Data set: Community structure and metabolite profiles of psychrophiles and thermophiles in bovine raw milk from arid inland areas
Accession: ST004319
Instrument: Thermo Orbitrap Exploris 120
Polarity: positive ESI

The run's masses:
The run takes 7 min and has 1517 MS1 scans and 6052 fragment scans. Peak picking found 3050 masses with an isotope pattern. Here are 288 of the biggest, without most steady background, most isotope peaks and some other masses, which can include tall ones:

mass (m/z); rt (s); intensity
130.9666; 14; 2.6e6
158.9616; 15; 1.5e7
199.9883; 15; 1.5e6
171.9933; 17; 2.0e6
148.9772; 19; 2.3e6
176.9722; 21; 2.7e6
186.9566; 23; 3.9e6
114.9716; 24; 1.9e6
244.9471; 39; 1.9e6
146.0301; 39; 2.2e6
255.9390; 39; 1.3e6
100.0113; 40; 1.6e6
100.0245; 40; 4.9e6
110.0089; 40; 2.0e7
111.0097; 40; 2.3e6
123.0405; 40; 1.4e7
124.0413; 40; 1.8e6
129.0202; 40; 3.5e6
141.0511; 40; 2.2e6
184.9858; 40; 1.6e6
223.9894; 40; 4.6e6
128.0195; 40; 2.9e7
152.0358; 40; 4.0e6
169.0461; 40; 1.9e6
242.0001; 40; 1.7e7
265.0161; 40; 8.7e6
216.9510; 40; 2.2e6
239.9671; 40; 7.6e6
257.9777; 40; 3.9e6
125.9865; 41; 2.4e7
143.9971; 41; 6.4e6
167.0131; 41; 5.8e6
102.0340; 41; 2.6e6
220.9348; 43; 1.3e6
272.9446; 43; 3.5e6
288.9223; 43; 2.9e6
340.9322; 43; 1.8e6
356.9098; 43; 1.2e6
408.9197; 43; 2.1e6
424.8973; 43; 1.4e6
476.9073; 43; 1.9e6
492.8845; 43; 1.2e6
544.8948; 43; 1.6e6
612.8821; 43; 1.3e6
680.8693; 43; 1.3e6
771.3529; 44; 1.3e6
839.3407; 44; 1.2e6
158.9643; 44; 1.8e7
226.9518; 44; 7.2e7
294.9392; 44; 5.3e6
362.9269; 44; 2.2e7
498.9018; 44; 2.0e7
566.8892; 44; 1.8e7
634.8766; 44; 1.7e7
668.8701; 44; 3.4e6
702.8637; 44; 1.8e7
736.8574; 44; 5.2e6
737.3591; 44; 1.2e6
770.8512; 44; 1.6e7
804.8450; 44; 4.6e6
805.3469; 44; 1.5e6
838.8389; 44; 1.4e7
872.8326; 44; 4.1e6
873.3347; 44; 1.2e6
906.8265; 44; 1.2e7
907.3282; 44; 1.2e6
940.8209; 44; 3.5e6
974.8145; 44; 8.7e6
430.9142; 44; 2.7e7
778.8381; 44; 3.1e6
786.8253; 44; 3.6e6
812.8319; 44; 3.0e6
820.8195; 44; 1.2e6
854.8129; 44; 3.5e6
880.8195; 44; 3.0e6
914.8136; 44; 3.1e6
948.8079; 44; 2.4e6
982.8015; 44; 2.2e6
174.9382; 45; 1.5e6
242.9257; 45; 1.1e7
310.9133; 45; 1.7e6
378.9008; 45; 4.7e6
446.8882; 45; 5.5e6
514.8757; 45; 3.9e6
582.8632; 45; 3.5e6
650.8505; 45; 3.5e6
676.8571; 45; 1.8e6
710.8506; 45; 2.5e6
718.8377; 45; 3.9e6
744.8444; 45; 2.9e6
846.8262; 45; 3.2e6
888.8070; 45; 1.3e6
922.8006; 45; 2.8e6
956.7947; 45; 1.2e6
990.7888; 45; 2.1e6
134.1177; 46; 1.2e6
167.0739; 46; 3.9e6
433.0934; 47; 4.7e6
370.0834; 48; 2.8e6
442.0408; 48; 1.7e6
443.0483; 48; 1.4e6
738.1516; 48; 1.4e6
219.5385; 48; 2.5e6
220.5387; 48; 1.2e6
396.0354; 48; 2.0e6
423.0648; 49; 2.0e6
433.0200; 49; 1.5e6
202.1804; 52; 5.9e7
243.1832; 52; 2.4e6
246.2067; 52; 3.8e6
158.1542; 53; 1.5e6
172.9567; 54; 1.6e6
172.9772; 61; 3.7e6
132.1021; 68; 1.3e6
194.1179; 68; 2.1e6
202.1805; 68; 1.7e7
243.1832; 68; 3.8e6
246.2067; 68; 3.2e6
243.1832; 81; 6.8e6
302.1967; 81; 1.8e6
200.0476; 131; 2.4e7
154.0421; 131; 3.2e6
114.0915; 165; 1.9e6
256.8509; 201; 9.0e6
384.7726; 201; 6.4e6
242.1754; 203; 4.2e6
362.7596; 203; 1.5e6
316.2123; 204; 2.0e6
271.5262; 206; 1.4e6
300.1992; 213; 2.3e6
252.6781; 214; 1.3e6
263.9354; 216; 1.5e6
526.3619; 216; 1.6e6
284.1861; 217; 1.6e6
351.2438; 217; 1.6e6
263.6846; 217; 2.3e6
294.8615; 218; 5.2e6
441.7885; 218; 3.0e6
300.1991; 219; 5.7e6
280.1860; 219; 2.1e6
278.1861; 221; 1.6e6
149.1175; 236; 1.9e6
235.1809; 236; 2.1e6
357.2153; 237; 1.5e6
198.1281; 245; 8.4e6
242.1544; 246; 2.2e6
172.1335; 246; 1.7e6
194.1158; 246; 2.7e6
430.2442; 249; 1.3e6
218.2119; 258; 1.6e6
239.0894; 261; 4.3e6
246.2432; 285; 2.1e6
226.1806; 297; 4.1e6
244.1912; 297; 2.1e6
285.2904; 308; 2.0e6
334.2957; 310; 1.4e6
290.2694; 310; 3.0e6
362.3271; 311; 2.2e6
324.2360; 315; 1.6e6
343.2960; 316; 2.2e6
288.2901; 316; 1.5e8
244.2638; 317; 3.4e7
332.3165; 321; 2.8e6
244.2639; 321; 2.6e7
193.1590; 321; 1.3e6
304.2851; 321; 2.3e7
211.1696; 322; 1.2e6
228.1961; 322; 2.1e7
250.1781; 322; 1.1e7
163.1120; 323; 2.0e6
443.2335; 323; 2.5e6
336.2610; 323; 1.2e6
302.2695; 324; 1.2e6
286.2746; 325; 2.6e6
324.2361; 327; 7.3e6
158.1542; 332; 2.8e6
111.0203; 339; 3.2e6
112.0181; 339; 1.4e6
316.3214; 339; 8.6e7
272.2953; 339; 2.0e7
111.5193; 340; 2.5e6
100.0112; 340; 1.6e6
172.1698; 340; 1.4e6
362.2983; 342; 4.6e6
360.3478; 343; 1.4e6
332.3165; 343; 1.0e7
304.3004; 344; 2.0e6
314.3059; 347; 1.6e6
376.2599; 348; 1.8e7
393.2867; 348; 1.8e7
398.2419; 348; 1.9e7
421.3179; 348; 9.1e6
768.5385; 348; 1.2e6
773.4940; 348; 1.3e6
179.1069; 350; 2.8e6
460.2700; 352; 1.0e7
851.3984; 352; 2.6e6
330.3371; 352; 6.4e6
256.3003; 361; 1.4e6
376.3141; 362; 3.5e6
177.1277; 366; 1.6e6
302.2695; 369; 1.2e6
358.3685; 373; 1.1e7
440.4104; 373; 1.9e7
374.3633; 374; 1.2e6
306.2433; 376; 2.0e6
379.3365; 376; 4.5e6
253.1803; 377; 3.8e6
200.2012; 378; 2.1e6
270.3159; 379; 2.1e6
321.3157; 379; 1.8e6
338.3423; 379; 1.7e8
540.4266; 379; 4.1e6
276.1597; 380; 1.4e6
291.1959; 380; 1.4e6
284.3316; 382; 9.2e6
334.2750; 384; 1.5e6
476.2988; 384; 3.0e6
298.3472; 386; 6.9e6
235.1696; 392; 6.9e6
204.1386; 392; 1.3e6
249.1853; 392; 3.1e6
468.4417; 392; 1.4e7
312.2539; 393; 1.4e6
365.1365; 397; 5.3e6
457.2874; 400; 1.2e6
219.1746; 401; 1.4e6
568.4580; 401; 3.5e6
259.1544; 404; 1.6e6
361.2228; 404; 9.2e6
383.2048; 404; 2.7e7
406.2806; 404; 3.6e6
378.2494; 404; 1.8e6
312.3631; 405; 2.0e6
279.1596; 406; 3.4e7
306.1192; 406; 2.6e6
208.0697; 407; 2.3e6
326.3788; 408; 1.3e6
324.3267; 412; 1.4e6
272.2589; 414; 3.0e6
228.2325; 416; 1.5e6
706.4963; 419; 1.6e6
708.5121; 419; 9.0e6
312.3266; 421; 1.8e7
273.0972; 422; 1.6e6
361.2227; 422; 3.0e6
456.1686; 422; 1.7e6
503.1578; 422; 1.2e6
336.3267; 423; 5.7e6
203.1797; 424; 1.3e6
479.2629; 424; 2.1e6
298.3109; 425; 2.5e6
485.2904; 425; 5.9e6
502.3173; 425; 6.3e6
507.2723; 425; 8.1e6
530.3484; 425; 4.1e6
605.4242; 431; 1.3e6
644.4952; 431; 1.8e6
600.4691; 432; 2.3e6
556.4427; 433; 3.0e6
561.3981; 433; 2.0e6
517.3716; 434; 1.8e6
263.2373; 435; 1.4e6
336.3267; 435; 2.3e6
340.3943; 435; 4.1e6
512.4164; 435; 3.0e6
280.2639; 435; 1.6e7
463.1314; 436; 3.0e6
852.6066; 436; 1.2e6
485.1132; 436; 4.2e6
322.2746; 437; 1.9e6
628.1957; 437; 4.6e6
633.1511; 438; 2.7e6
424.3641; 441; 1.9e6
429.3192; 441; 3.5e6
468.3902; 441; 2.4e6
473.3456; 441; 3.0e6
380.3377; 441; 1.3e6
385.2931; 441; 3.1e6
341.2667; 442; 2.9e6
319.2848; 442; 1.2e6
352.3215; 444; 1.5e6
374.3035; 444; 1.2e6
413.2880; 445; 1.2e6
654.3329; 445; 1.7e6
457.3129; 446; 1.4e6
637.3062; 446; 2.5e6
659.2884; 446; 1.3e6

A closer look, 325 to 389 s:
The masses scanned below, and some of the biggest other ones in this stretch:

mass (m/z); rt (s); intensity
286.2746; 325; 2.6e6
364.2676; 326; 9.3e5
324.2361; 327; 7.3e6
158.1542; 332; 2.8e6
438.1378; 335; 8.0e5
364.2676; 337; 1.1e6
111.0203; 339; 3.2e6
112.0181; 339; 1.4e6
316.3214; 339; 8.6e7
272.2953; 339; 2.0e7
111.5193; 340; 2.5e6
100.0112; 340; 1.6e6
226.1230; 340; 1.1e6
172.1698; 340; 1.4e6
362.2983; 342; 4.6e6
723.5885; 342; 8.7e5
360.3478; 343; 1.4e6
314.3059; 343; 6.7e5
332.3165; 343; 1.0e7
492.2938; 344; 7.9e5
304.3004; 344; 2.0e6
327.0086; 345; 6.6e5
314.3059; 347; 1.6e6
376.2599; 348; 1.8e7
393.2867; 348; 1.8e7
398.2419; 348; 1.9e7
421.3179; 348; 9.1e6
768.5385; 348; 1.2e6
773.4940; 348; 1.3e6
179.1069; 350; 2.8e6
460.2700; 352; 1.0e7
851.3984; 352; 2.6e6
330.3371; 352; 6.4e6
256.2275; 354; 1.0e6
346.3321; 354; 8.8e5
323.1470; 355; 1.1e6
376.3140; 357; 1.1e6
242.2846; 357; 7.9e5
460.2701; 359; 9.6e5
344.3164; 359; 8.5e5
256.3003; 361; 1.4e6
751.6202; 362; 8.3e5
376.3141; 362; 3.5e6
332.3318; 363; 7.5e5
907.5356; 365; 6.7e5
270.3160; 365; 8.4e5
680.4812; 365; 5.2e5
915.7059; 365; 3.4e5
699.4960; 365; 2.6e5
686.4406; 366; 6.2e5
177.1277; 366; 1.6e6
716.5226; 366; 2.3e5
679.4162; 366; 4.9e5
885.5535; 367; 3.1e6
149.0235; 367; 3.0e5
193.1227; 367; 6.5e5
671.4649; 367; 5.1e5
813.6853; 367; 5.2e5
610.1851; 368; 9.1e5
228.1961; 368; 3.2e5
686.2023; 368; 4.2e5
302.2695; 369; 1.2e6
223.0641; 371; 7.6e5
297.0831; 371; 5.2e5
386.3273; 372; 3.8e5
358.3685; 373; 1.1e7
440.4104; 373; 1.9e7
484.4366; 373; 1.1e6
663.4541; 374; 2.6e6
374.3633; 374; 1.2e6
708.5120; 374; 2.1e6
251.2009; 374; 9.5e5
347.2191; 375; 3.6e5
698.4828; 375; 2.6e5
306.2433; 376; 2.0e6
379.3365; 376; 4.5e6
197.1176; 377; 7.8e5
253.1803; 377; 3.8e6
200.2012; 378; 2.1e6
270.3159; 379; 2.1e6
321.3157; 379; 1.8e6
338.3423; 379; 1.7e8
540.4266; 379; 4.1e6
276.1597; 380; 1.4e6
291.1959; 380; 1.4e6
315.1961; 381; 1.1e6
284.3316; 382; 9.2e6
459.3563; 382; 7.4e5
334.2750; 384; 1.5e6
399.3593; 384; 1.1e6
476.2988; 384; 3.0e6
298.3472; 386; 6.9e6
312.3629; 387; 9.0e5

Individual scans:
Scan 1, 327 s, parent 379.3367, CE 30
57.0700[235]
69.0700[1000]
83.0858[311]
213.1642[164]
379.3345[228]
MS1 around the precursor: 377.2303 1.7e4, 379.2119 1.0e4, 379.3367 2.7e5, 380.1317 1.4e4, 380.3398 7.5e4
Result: Composition C28H43+; not identified further. Confidence 0.96.
Possible structures for C28H44O [M+H-H2O]+ (probability): Ergosterol, CC(C)C(C)C=CC(C)C1CCC2C3=CC=C4CC(O)CCC4(C)C3CCC21C: 9%; CC1=C(C=CC2=CCCC3(C)C2CCC3C(C)C=CC(C)C(C)C)CC(O)CC1: 3%; not listed: 88%
Fragment ions: 57.0700 C4H9+; 69.0700 C5H9+; 83.0858 C6H11+; 213.1642 C16H21+; 379.3345 precursor

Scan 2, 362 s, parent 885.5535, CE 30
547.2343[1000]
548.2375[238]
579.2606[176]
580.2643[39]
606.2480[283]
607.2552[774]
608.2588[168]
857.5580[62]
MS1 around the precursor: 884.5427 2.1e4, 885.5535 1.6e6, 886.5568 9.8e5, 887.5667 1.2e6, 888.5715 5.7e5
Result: Tentatively Pheophytin-b, C=Cc1c(C)c2cc3nc(c4c5[nH]c(cc6nc(cc1[nH]2)C(C=O)=C6CC)c(C)c5C(=O)C4C(=O)OC)C(CCC(=O)OCC=C(C)CCCC(C)CCCC(C)CCCC(C)C)C3C or a related isomer (C55H72N4O6, [M+H]+). Confidence 0.65. Likely class: Tetrapyrroles and derivatives.
Fragment ions: 547.2343 C33H31N4O4+; 579.2606 C34H35N4O5+; 606.2480 C35H34N4O6+•; 607.2552 C35H35N4O6+; 857.5580 C54H73N4O5+

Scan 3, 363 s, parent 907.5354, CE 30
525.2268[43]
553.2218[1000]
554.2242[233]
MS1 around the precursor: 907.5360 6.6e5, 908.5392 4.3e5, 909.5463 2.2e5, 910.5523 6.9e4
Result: Tentative composition C55H72N4NaO6+. Confidence 0.51.
Possible structures for C55H72N4O6 [M+Na]+ (probability): Pheophytin-b, C=Cc1c(C)c2cc3nc(c4c5[nH]c(cc6nc(cc1[nH]2)C(C=O)=C6CC)c(C)c5C(=O)C4C(=O)OC)C(CCC(=O)OCC=C(C)CCCC(C)CCCC(C)CCCC(C)C)C3C: 13%; not listed: 87%
Fragment ions: 553.2218 C33H30N4NaO3+

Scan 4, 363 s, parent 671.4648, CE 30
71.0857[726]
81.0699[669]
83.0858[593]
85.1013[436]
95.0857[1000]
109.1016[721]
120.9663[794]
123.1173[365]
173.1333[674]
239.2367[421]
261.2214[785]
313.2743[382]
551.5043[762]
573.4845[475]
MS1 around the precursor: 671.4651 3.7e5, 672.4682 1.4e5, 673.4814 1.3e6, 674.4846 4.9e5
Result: Ion C37H68O8P+, likely [M+H]+ of C37H67O8P; structure open. Confidence 0.92. Likely class: Glycerophospholipids.
Fragment ions: 71.0857 C5H11+; 81.0699 C6H9+; 83.0858 C6H11+; 85.1013 C6H13+; 95.0857 C7H11+; 109.1016 C8H13+; 123.1173 C9H15+; 173.1333 C13H17+; 239.2367 C16H31O+; 261.2214 C18H29O+; 313.2743 C19H37O3+; 551.5043 C35H67O4+

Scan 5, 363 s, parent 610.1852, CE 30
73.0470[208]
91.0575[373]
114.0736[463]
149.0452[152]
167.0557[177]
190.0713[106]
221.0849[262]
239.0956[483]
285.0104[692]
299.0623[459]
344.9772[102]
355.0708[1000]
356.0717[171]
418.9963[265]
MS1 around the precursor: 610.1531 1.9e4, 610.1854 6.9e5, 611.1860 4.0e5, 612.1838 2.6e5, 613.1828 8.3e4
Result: Reads as siloxane background ion. Confidence 0.95.

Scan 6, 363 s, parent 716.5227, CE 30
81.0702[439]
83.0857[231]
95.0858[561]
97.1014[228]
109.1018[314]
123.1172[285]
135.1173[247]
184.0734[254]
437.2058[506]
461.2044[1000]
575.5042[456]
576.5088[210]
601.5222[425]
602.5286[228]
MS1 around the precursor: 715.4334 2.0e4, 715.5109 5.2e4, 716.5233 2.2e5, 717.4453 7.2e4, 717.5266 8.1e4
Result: Tentative composition C39H75NO8P+. Confidence 0.83. Likely class: Glycerophospholipids.
Fragment ions: 81.0702 C6H9+; 83.0857 C6H11+; 95.0858 C7H11+; 97.1014 C7H13+; 109.1018 C8H13+; 123.1172 C9H15+; 135.1173 C10H15+; 184.0734 C5H15NO4P+; 575.5042 C37H67O4+; 602.5286 C35H73NO4P+

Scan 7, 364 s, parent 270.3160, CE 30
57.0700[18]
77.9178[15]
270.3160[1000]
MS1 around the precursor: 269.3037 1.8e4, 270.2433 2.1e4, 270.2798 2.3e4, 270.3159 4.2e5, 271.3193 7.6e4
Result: Composition C18H40N+; not identified further. Confidence 0.98. Likely class: Organonitrogen compounds. A better scan would help confirm this.
Fragment ions: 57.0700 C4H9+; 270.3160 precursor

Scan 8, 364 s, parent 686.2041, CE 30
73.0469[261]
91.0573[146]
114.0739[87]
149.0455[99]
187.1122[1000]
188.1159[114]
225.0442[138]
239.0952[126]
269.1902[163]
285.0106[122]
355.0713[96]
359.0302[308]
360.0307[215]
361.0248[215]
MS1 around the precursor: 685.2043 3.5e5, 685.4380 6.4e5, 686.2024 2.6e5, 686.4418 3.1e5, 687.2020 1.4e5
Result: Reads as siloxane background ion. Confidence 0.95. The spectrum may be mixed.

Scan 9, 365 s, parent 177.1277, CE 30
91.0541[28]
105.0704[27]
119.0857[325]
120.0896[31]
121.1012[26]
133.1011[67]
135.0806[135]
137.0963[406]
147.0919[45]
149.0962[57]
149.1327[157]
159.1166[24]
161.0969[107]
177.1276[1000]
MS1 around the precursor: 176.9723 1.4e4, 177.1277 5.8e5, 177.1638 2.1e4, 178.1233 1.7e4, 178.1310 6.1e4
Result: Composition C12H17O+; not identified further. Confidence 0.98.
Fragment ions: 91.0541 C7H7+; 105.0704 C8H9+; 119.0857 C9H11+; 121.1012 C9H13+; 133.1011 C10H13+; 135.0806 C9H11O+; 137.0963 C9H13O+; 149.0962 C10H13O+; 149.1327 C11H17+; 159.1166 C12H15+; 161.0969 C11H13O+; 177.1276 precursor

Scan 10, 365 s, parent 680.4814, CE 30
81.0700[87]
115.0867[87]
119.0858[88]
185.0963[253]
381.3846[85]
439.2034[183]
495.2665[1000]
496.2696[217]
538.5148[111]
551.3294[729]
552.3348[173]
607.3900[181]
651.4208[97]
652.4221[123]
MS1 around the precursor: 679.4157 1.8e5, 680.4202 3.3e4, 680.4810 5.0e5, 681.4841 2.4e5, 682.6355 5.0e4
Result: Tentatively Tris(2,4-di-tert-butylphenyl)phosphate, CC(C)(C)c1ccc(OP(=O)(Oc2ccc(C(C)(C)C)cc2C(C)(C)C)Oc2ccc(C(C)(C)C)cc2C(C)(C)C)c(C(C)(C)C)c1 or a related isomer (C42H63O4P, [M+NH4]+). Confidence 0.63.
Possible structures for C42H63O4P [M+NH4]+ (probability): Tris(2,4-di-tert-butylphenyl)phosphate, CC(C)(C)c1ccc(OP(=O)(Oc2ccc(C(C)(C)C)cc2C(C)(C)C)Oc2ccc(C(C)(C)C)cc2C(C)(C)C)c(C(C)(C)C)c1: 42%; tris(3,5-ditert-butylphenyl) phosphate, CC(C)(C)c1cc(OP(=O)(Oc2cc(C(C)(C)C)cc(C(C)(C)C)c2)Oc2cc(C(C)(C)C)cc(C(C)(C)C)c2)cc(C(C)(C)C)c1: 5%; not listed: 53%
Fragment ions: 81.0700 C6H9+; 119.0858 C9H11+; 185.0963 C13H13O+; 439.2034 C26H32O4P+; 495.2665 C30H40O4P+; 551.3294 C34H48O4P+

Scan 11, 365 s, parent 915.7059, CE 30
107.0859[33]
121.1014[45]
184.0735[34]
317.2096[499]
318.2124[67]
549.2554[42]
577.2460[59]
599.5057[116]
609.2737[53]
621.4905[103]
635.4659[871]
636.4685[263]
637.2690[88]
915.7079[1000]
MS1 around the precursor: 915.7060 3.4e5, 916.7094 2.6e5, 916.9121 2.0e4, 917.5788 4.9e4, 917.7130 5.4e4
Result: Tentative composition C57H96NaO7+. Confidence 0.68.
Fragment ions: 121.1014 C9H13+; 317.2096 C18H30NaO3+; 599.5057 C39H67O4+; 621.4905 C41H65O4+; 635.4659 C39H64NaO5+; 915.7079 precursor

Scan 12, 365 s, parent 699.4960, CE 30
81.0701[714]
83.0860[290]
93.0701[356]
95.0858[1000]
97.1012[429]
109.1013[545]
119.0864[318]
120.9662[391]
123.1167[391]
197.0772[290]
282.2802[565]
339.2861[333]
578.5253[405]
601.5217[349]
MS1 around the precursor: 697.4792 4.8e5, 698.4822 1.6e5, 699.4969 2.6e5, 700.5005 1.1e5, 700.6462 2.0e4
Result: Tentative composition C39H72O8P+. Another ion of the same compound would help confirm this. Confidence 0.57.
Fragment ions: 81.0701 C6H9+; 83.0860 C6H11+; 93.0701 C7H9+; 95.0858 C7H11+; 97.1012 C7H13+; 109.1013 C8H13+; 119.0864 C9H11+; 123.1167 C9H15+; 601.5217 C39H69O4+

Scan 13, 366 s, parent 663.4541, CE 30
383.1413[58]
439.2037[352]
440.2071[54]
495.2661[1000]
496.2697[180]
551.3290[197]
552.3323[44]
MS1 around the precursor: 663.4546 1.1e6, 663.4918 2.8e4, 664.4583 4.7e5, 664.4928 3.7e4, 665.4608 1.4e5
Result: Likely Tris(2,4-di-tert-butylphenyl)phosphate, CC(C)(C)c1ccc(OP(=O)(Oc2ccc(C(C)(C)C)cc2C(C)(C)C)Oc2ccc(C(C)(C)C)cc2C(C)(C)C)c(C(C)(C)C)c1 (C42H63O4P, [M+H]+). Confidence 0.83. Likely class: Organic phosphoric acids and derivatives.
Possible structures for C42H63O4P [M+H]+ (probability): Tris(2,4-di-tert-butylphenyl)phosphate, CC(C)(C)c1ccc(OP(=O)(Oc2ccc(C(C)(C)C)cc2C(C)(C)C)Oc2ccc(C(C)(C)C)cc2C(C)(C)C)c(C(C)(C)C)c1: 83%; not listed: 17%
Fragment ions: 383.1413 C22H24O4P+; 439.2037 C26H32O4P+; 495.2661 C30H40O4P+; 551.3290 C34H48O4P+

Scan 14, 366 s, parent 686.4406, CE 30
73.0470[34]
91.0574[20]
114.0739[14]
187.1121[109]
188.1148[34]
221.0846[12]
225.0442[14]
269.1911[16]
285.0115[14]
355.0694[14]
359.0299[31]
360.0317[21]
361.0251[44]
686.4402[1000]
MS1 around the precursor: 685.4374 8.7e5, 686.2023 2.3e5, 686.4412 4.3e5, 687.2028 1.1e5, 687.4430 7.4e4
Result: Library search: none. No confident formula.

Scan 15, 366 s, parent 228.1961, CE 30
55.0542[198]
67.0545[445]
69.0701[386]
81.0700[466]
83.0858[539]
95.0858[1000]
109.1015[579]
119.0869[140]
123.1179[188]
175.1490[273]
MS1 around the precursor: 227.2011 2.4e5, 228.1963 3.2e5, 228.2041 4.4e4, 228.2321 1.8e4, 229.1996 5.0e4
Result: Composition C13H26NO2+; not identified further. Confidence 1.00.
Fragment ions: 55.0542 C4H7+; 67.0545 C5H7+; 69.0701 C5H9+; 81.0700 C6H9+; 83.0858 C6H11+; 95.0858 C7H11+; 109.1015 C8H13+; 123.1179 C9H15+; 175.1490 C13H19+

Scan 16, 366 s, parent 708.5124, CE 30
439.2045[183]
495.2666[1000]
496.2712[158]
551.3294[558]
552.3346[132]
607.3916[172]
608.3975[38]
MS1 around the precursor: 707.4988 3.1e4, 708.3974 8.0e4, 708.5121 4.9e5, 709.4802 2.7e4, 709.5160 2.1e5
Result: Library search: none. Ranked ion formulas (unconfirmed): C44H71NO4P+ 0.37.

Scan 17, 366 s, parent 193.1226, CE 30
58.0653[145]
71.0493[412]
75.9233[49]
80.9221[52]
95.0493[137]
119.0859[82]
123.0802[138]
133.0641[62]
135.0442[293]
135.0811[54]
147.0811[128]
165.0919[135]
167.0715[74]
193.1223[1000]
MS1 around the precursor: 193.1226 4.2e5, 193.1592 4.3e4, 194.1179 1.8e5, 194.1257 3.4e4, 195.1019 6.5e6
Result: Ion C12H17O2+, likely [M+H]+ of C12H16O2; structure open. Confidence 0.99.
Possible structures for C12H16O2 [M+H]+ (probability): 1-(4-ethoxyphenyl)-2-methylpropan-1-one, CCOc1ccc(C(=O)C(C)C)cc1: 16%; 1-(4-ethoxyphenyl)butan-1-one, CCCC(=O)c1ccc(OCC)cc1: 10%; not listed: 74%
Fragment ions: 71.0493 C4H7O+; 95.0493 C6H7O+; 119.0859 C9H11+; 123.0802 C8H11O+; 133.0641 C9H9O+; 135.0442 C8H7O2+; 135.0811 C9H11O+; 147.0811 C10H11O+; 165.0919 C10H13O2+; 193.1223 precursor

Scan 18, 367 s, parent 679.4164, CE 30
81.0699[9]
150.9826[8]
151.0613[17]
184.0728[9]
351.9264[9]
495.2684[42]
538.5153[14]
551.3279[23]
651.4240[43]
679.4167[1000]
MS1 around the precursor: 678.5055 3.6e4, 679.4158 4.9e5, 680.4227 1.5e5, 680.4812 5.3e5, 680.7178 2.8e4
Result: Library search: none. No confident formula. By mass alone: 151.0613 C6H7N4O+, 81.0699 C6H9+.

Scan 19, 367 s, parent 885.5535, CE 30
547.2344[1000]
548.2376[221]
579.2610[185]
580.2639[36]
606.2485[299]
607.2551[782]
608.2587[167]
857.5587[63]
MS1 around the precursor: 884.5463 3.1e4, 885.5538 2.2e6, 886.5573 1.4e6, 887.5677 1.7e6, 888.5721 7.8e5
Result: Tentatively Pheophytin-b, C=Cc1c(C)c2cc3nc(c4c5[nH]c(cc6nc(cc1[nH]2)C(C=O)=C6CC)c(C)c5C(=O)C4C(=O)OC)C(CCC(=O)OCC=C(C)CCCC(C)CCCC(C)CCCC(C)C)C3C or a related isomer (C55H72N4O6, [M+H]+). Confidence 0.65.
Fragment ions: 547.2344 C33H31N4O4+; 579.2610 C34H35N4O5+; 606.2485 C35H34N4O6+•; 607.2551 C35H35N4O6+; 857.5587 C54H73N4O5+

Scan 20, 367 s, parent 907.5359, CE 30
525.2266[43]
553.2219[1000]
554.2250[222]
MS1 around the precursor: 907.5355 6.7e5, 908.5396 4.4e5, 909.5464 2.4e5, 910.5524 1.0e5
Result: Tentative composition C55H72N4NaO6+. Confidence 0.51.
Possible structures for C55H72N4O6 [M+Na]+ (probability): Pheophytin-b, C=Cc1c(C)c2cc3nc(c4c5[nH]c(cc6nc(cc1[nH]2)C(C=O)=C6CC)c(C)c5C(=O)C4C(=O)OC)C(CCC(=O)OCC=C(C)CCCC(C)CCCC(C)CCCC(C)C)C3C: 13%; not listed: 87%
Fragment ions: 553.2219 C33H30N4NaO3+

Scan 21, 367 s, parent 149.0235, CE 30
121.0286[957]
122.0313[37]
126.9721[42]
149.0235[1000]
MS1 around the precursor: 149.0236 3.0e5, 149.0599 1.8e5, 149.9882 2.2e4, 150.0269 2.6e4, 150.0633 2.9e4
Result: Composition C8H5O3+; not identified further. Confidence 1.00.
Fragment ions: 121.0286 C7H5O2+; 149.0235 precursor

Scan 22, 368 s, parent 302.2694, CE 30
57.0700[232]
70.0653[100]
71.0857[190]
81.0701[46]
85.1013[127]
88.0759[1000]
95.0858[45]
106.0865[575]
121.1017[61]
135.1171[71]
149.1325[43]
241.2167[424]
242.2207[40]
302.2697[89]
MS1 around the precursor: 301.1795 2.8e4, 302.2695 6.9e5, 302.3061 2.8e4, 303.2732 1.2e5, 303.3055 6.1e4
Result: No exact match. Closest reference: Lauryl diethanolamide, CCCCCCCCCCCC(=O)N(CCO)CCO ([M+H]+ 288.2533), shifted by +14.0157 (+CH2). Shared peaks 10, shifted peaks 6. That gives C17H35NO3 ([M+H]+). Most simply one more CH2 (methylated form or homolog), position undetermined. The formula is firmer than the structure.
Fragment ions: 57.0700 C4H9+; 70.0653 C4H8N+; 71.0857 C5H11+; 81.0701 C6H9+; 85.1013 C6H13+; 88.0759 C4H10NO+; 95.0858 C7H11+; 106.0865 C4H12NO2+; 121.1017 C9H13+; 241.2167 C15H29O2+; 302.2697 precursor

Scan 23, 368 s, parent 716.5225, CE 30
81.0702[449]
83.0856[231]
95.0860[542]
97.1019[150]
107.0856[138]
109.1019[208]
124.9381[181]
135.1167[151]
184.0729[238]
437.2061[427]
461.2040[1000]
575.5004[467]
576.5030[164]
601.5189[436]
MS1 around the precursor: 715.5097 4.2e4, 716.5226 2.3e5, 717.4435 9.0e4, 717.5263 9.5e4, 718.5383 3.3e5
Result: Tentative composition C39H75NO8P+. Confidence 0.83.
Fragment ions: 81.0702 C6H9+; 83.0856 C6H11+; 95.0860 C7H11+; 97.1019 C7H13+; 107.0856 C8H11+; 109.1019 C8H13+; 135.1167 C10H15+; 184.0729 C5H15NO4P+

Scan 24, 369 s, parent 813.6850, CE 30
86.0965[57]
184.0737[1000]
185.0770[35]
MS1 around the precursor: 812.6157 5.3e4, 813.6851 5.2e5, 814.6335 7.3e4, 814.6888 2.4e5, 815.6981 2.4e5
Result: [M+H]+ of SM 42:2;O2, C47H93N2O6P. Confidence 0.98.
Fragment ions: 86.0965 C5H12N+; 184.0737 C5H15NO4P+

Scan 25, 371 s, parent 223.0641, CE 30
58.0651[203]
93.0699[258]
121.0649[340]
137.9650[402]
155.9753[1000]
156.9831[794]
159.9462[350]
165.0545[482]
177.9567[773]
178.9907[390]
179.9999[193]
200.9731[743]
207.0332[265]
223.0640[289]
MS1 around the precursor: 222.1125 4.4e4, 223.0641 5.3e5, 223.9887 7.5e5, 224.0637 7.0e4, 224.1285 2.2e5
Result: Reads as metal adduct ion. Confidence 0.57.

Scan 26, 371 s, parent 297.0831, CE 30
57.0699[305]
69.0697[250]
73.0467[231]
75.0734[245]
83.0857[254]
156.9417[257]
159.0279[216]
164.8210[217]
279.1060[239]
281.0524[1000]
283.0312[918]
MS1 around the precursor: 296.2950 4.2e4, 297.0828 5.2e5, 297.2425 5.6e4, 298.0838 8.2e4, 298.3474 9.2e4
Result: Reads as siloxane background ion. A better scan would help confirm this. Confidence 0.93.

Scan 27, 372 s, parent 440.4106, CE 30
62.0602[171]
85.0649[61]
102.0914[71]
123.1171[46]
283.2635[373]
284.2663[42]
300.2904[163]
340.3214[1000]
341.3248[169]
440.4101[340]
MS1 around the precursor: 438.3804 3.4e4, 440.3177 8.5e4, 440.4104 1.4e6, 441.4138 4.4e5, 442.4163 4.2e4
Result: Ion C27H54NO3+, likely [M+H]+ of C27H53NO3; structure open. Confidence 0.97. Likely class: Fatty Acyls.
Possible structures for C27H53NO3 [M+H]+ (probability): CCCCCCCCCCCCCCCC(=O)OCCN1C(C)(C)CC(O)CC1(C)C (in silico): 20%; not listed: 80%
Fragment ions: 62.0602 C2H8NO+; 85.0649 C5H9O+; 102.0914 C5H12NO+; 123.1171 C9H15+; 283.2635 C18H35O2+; 300.2904 C18H38NO2+; 340.3214 C21H42NO2+; 440.4101 precursor

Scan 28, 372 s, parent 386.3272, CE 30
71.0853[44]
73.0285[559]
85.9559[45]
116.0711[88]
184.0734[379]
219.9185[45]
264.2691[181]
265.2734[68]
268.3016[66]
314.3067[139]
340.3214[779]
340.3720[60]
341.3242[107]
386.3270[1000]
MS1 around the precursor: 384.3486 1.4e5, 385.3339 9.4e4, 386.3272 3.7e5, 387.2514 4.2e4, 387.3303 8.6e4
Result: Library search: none. No confident formula. Mass differences fit CH2O2 to 340.3214. By mass alone: 116.0711 C5H10NO2+, 73.0285 C3H5O2+, 71.0853 C5H11+.

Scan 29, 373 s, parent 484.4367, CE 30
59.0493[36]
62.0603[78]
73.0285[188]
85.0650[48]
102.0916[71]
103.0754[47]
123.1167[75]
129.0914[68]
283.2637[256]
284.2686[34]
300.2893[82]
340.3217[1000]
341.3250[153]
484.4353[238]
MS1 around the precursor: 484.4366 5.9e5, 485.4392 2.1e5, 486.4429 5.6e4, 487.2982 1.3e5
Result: Tentative composition C29H58NO4+. Confidence 0.88.
Fragment ions: 62.0603 C2H8NO+; 73.0285 C3H5O2+; 85.0650 C5H9O+; 102.0916 C5H12NO+; 103.0754 C5H11O2+; 123.1167 C9H15+; 129.0914 C7H13O2+; 283.2637 C18H35O2+; 300.2893 C18H38NO2+; 340.3217 C21H42NO2+; 484.4353 precursor

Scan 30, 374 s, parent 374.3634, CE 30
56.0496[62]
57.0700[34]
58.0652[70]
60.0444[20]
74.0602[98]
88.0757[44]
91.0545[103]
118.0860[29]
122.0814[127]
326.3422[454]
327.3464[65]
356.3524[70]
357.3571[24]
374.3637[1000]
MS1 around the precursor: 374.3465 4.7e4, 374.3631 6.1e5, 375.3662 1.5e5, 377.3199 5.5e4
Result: Tentatively N,N-bis(2-hydroxyethyl)octadecan-1-amine oxide, CCCCCCCCCCCCCCCCCC[N+]([O-])(CCO)CCO or a related isomer (C22H47NO3, [M+H]+). Confidence 0.58. Likely class: Organonitrogen compounds.
Fragment ions: 56.0496 C3H6N+; 57.0700 C4H9+; 58.0652 C3H8N+; 60.0444 C2H6NO+; 74.0602 C3H8NO+; 88.0757 C4H10NO+; 91.0545 C7H7+; 118.0860 C5H12NO2+; 122.0814 C4H12NO3+; 326.3422 C21H44NO+; 356.3524 C22H46NO2+; 374.3637 precursor

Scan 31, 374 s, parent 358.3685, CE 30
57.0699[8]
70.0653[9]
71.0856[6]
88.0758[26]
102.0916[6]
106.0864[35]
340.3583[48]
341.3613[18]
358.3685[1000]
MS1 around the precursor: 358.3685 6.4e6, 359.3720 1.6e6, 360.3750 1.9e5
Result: Composition C22H48NO2+; not identified further. Confidence 1.00.
Fragment ions: 57.0699 C4H9+; 71.0856 C5H11+; 340.3583 C22H46NO+; 358.3685 precursor

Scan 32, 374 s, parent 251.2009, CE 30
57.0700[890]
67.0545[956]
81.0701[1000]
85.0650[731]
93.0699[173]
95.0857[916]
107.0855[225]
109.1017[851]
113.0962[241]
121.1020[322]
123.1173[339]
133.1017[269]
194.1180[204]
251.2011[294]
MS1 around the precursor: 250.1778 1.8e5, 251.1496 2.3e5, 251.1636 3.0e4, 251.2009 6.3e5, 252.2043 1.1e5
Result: Composition C16H27O2+; not identified further. Confidence 1.00. Likely class: Fatty Acyls.
Fragment ions: 57.0700 C4H9+; 67.0545 C5H7+; 81.0701 C6H9+; 85.0650 C5H9O+; 93.0699 C7H9+; 95.0857 C7H11+; 107.0855 C8H11+; 109.1017 C8H13+; 113.0962 C7H13O+; 121.1020 C9H13+; 123.1173 C9H15+; 133.1017 C10H13+; 251.2011 precursor

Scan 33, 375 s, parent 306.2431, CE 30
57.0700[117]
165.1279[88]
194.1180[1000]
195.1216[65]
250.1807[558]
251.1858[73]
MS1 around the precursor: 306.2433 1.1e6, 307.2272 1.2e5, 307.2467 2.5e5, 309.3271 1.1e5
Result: Composition C19H32NO2+; not identified further. Confidence 1.00. Likely class: Benzene and substituted derivatives.
Fragment ions: 57.0700 C4H9+; 165.1279 C11H17O+; 194.1180 C11H16NO2+; 250.1807 C15H24NO2+

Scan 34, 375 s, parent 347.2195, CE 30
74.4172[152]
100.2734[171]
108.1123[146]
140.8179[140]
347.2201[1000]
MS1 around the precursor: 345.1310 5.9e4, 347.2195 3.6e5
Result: Composition C19H32NaO4+; not identified further. Another ion of the same compound would help confirm this.

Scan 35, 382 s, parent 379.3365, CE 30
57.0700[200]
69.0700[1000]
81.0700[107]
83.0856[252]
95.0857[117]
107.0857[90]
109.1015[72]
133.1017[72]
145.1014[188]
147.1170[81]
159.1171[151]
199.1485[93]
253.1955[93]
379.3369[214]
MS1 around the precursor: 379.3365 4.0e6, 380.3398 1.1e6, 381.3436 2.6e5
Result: Composition C28H43+; not identified further. Confidence 1.00. Likely class: Steroids and steroid derivatives.
Possible structures (probability): Ergosterol, CC(C)C(C)C=CC(C)C1CCC2C3=CC=C4CC(O)CCC4(C)C3CCC21C as [M+H-H2O]+: 26%; CC(C)C(C)C=CC(C)C1CCC2C3C(O)C=C4CC(O)CCC4(C)C3CCC12C as [M+H-2H2O]+: 8%; CC1=C(C=CC2=CCCC3(C)C2CCC3C(C)C=CC(C)C(C)C)CC(O)CC1 as [M+H-H2O]+: 4%; ergosta-7,22-diene-3beta,6beta-diol, CC(C)C(C)C=CC(C)C1CCC2C3=CC(O)C4CC(O)CCC4(C)C3CCC21C as [M+H-2H2O]+: 3%; not listed: 59%
Fragment ions: 57.0700 C4H9+; 69.0700 C5H9+; 81.0700 C6H9+; 83.0856 C6H11+; 95.0857 C7H11+; 107.0857 C8H11+; 109.1015 C8H13+; 133.1017 C10H13+; 145.1014 C11H13+; 147.1170 C11H15+; 159.1171 C12H15+; 199.1485 C15H19+; 253.1955 C19H25+; 379.3369 precursor

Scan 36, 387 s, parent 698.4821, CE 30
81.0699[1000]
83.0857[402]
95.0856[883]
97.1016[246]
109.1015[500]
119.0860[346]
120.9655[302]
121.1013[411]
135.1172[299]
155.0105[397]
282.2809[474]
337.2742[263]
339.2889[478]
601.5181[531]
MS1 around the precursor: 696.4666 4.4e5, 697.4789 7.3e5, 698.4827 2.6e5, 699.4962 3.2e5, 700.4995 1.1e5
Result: A weak lead: PA 36:4, C39H69O8P, [M+H]+. The selected precursor is its M+1 isotope peak. Confidence 0.57.

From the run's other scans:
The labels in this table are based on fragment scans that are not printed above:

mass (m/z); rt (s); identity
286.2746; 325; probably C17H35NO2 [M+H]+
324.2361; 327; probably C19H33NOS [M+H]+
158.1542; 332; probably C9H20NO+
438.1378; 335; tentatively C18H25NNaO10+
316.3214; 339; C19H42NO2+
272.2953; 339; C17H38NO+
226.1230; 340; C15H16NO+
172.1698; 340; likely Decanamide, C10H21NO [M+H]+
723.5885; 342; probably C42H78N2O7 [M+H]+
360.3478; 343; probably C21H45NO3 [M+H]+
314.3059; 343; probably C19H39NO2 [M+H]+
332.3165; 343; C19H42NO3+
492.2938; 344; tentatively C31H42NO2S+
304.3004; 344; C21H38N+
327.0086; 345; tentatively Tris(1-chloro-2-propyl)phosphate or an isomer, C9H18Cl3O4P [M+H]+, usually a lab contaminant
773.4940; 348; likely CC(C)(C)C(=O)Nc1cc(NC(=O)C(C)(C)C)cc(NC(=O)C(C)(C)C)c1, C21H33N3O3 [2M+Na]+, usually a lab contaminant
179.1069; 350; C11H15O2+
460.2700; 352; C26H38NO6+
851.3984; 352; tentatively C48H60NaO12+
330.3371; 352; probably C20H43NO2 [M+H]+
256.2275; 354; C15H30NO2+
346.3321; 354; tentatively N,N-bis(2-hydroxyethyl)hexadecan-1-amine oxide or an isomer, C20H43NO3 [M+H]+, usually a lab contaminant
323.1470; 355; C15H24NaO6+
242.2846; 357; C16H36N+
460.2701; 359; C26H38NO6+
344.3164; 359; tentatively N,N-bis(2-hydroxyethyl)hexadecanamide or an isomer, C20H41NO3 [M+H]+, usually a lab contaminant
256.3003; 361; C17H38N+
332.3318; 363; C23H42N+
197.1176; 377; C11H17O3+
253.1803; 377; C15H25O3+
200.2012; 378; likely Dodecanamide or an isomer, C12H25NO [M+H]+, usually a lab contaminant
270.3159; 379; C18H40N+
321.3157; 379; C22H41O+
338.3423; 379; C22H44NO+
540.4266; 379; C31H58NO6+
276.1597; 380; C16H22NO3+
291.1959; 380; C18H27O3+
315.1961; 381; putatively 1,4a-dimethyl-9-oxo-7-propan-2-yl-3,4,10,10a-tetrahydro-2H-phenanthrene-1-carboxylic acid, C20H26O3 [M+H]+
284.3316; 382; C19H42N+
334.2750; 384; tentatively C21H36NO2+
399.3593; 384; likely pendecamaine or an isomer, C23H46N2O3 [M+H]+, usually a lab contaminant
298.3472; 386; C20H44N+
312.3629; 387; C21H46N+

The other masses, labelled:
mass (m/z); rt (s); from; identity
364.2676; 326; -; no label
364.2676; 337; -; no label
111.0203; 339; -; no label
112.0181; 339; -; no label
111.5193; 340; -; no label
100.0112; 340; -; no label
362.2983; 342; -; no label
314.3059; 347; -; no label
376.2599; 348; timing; probably [M+H]+ of the molecule that gives 773.4940 (C21H33N3O3), usually a lab contaminant
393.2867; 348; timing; probably [M+NH4]+ of the molecule that gives 773.4940 (C21H33N3O3), usually a lab contaminant
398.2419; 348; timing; probably [M+Na]+ of the molecule that gives 773.4940 (C21H33N3O3), usually a lab contaminant
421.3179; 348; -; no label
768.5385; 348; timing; probably [2M+NH4]+ of the molecule that gives 773.4940 (C21H33N3O3), usually a lab contaminant
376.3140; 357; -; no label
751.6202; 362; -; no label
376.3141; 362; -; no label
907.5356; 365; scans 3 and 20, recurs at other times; tentatively C55H72N4NaO6+ (perhaps background, or a peak's tail)
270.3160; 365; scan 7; probably C18H40N+
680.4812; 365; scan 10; tentatively Tris(2,4-di-tert-butylphenyl)phosphate or an isomer, C42H63O4P [M+NH4]+, usually a lab contaminant
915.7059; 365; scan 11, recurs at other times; tentatively C57H96NaO7+ (perhaps background, or a peak's tail)
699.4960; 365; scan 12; tentatively C39H72O8P+
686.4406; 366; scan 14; no label
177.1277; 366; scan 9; C12H17O+
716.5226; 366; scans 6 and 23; tentatively C39H75NO8P+
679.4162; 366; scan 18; no label
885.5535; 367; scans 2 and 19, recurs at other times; tentatively Pheophytin-b or an isomer, C55H72N4O6 [M+H]+ (perhaps background, or a peak's tail)
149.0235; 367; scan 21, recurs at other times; C8H5O3+ (perhaps background, or a peak's tail)
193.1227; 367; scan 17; probably C12H16O2 [M+H]+
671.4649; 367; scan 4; probably C37H67O8P [M+H]+
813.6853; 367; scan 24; SM 42:2;O2, C47H93N2O6P [M+H]+
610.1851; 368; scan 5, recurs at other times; probably a siloxane background ion (perhaps background, or a peak's tail)
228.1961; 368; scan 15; C13H26NO2+
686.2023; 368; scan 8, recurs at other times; probably a siloxane background ion (perhaps background, or a peak's tail)
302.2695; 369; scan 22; probably C17H35NO3 [M+H]+
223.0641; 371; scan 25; probably a metal adduct ion
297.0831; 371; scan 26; probably a siloxane background ion
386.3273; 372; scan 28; no label
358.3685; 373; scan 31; C22H48NO2+
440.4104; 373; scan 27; probably C27H53NO3 [M+H]+
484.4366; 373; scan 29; tentatively C29H58NO4+
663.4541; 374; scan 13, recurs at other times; likely Tris(2,4-di-tert-butylphenyl)phosphate, C42H63O4P [M+H]+, usually a lab contaminant (perhaps background, or a peak's tail)
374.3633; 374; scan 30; tentatively N,N-bis(2-hydroxyethyl)octadecan-1-amine oxide or an isomer, C22H47NO3 [M+H]+, usually a lab contaminant
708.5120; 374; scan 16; no label
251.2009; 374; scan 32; C16H27O2+
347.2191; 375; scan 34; probably C19H32NaO4+
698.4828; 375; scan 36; perhaps an isotope peak of C39H70O8P+
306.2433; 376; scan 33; C19H32NO2+
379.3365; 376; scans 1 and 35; C28H43+
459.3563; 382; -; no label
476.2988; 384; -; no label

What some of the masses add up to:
- At 348 s, 5 masses probably come from one molecule, likely CC(C)(C)C(=O)Nc1cc(NC(=O)C(C)(C)C)cc(NC(=O)C(C)(C)C)c1 (C21H33N3O3), usually a lab contaminant: 773.4940 [2M+Na]+, 376.2599 [M+H]+, 398.2419 [M+Na]+, 393.2867 [M+NH4]+ and 768.5385 [2M+NH4]+.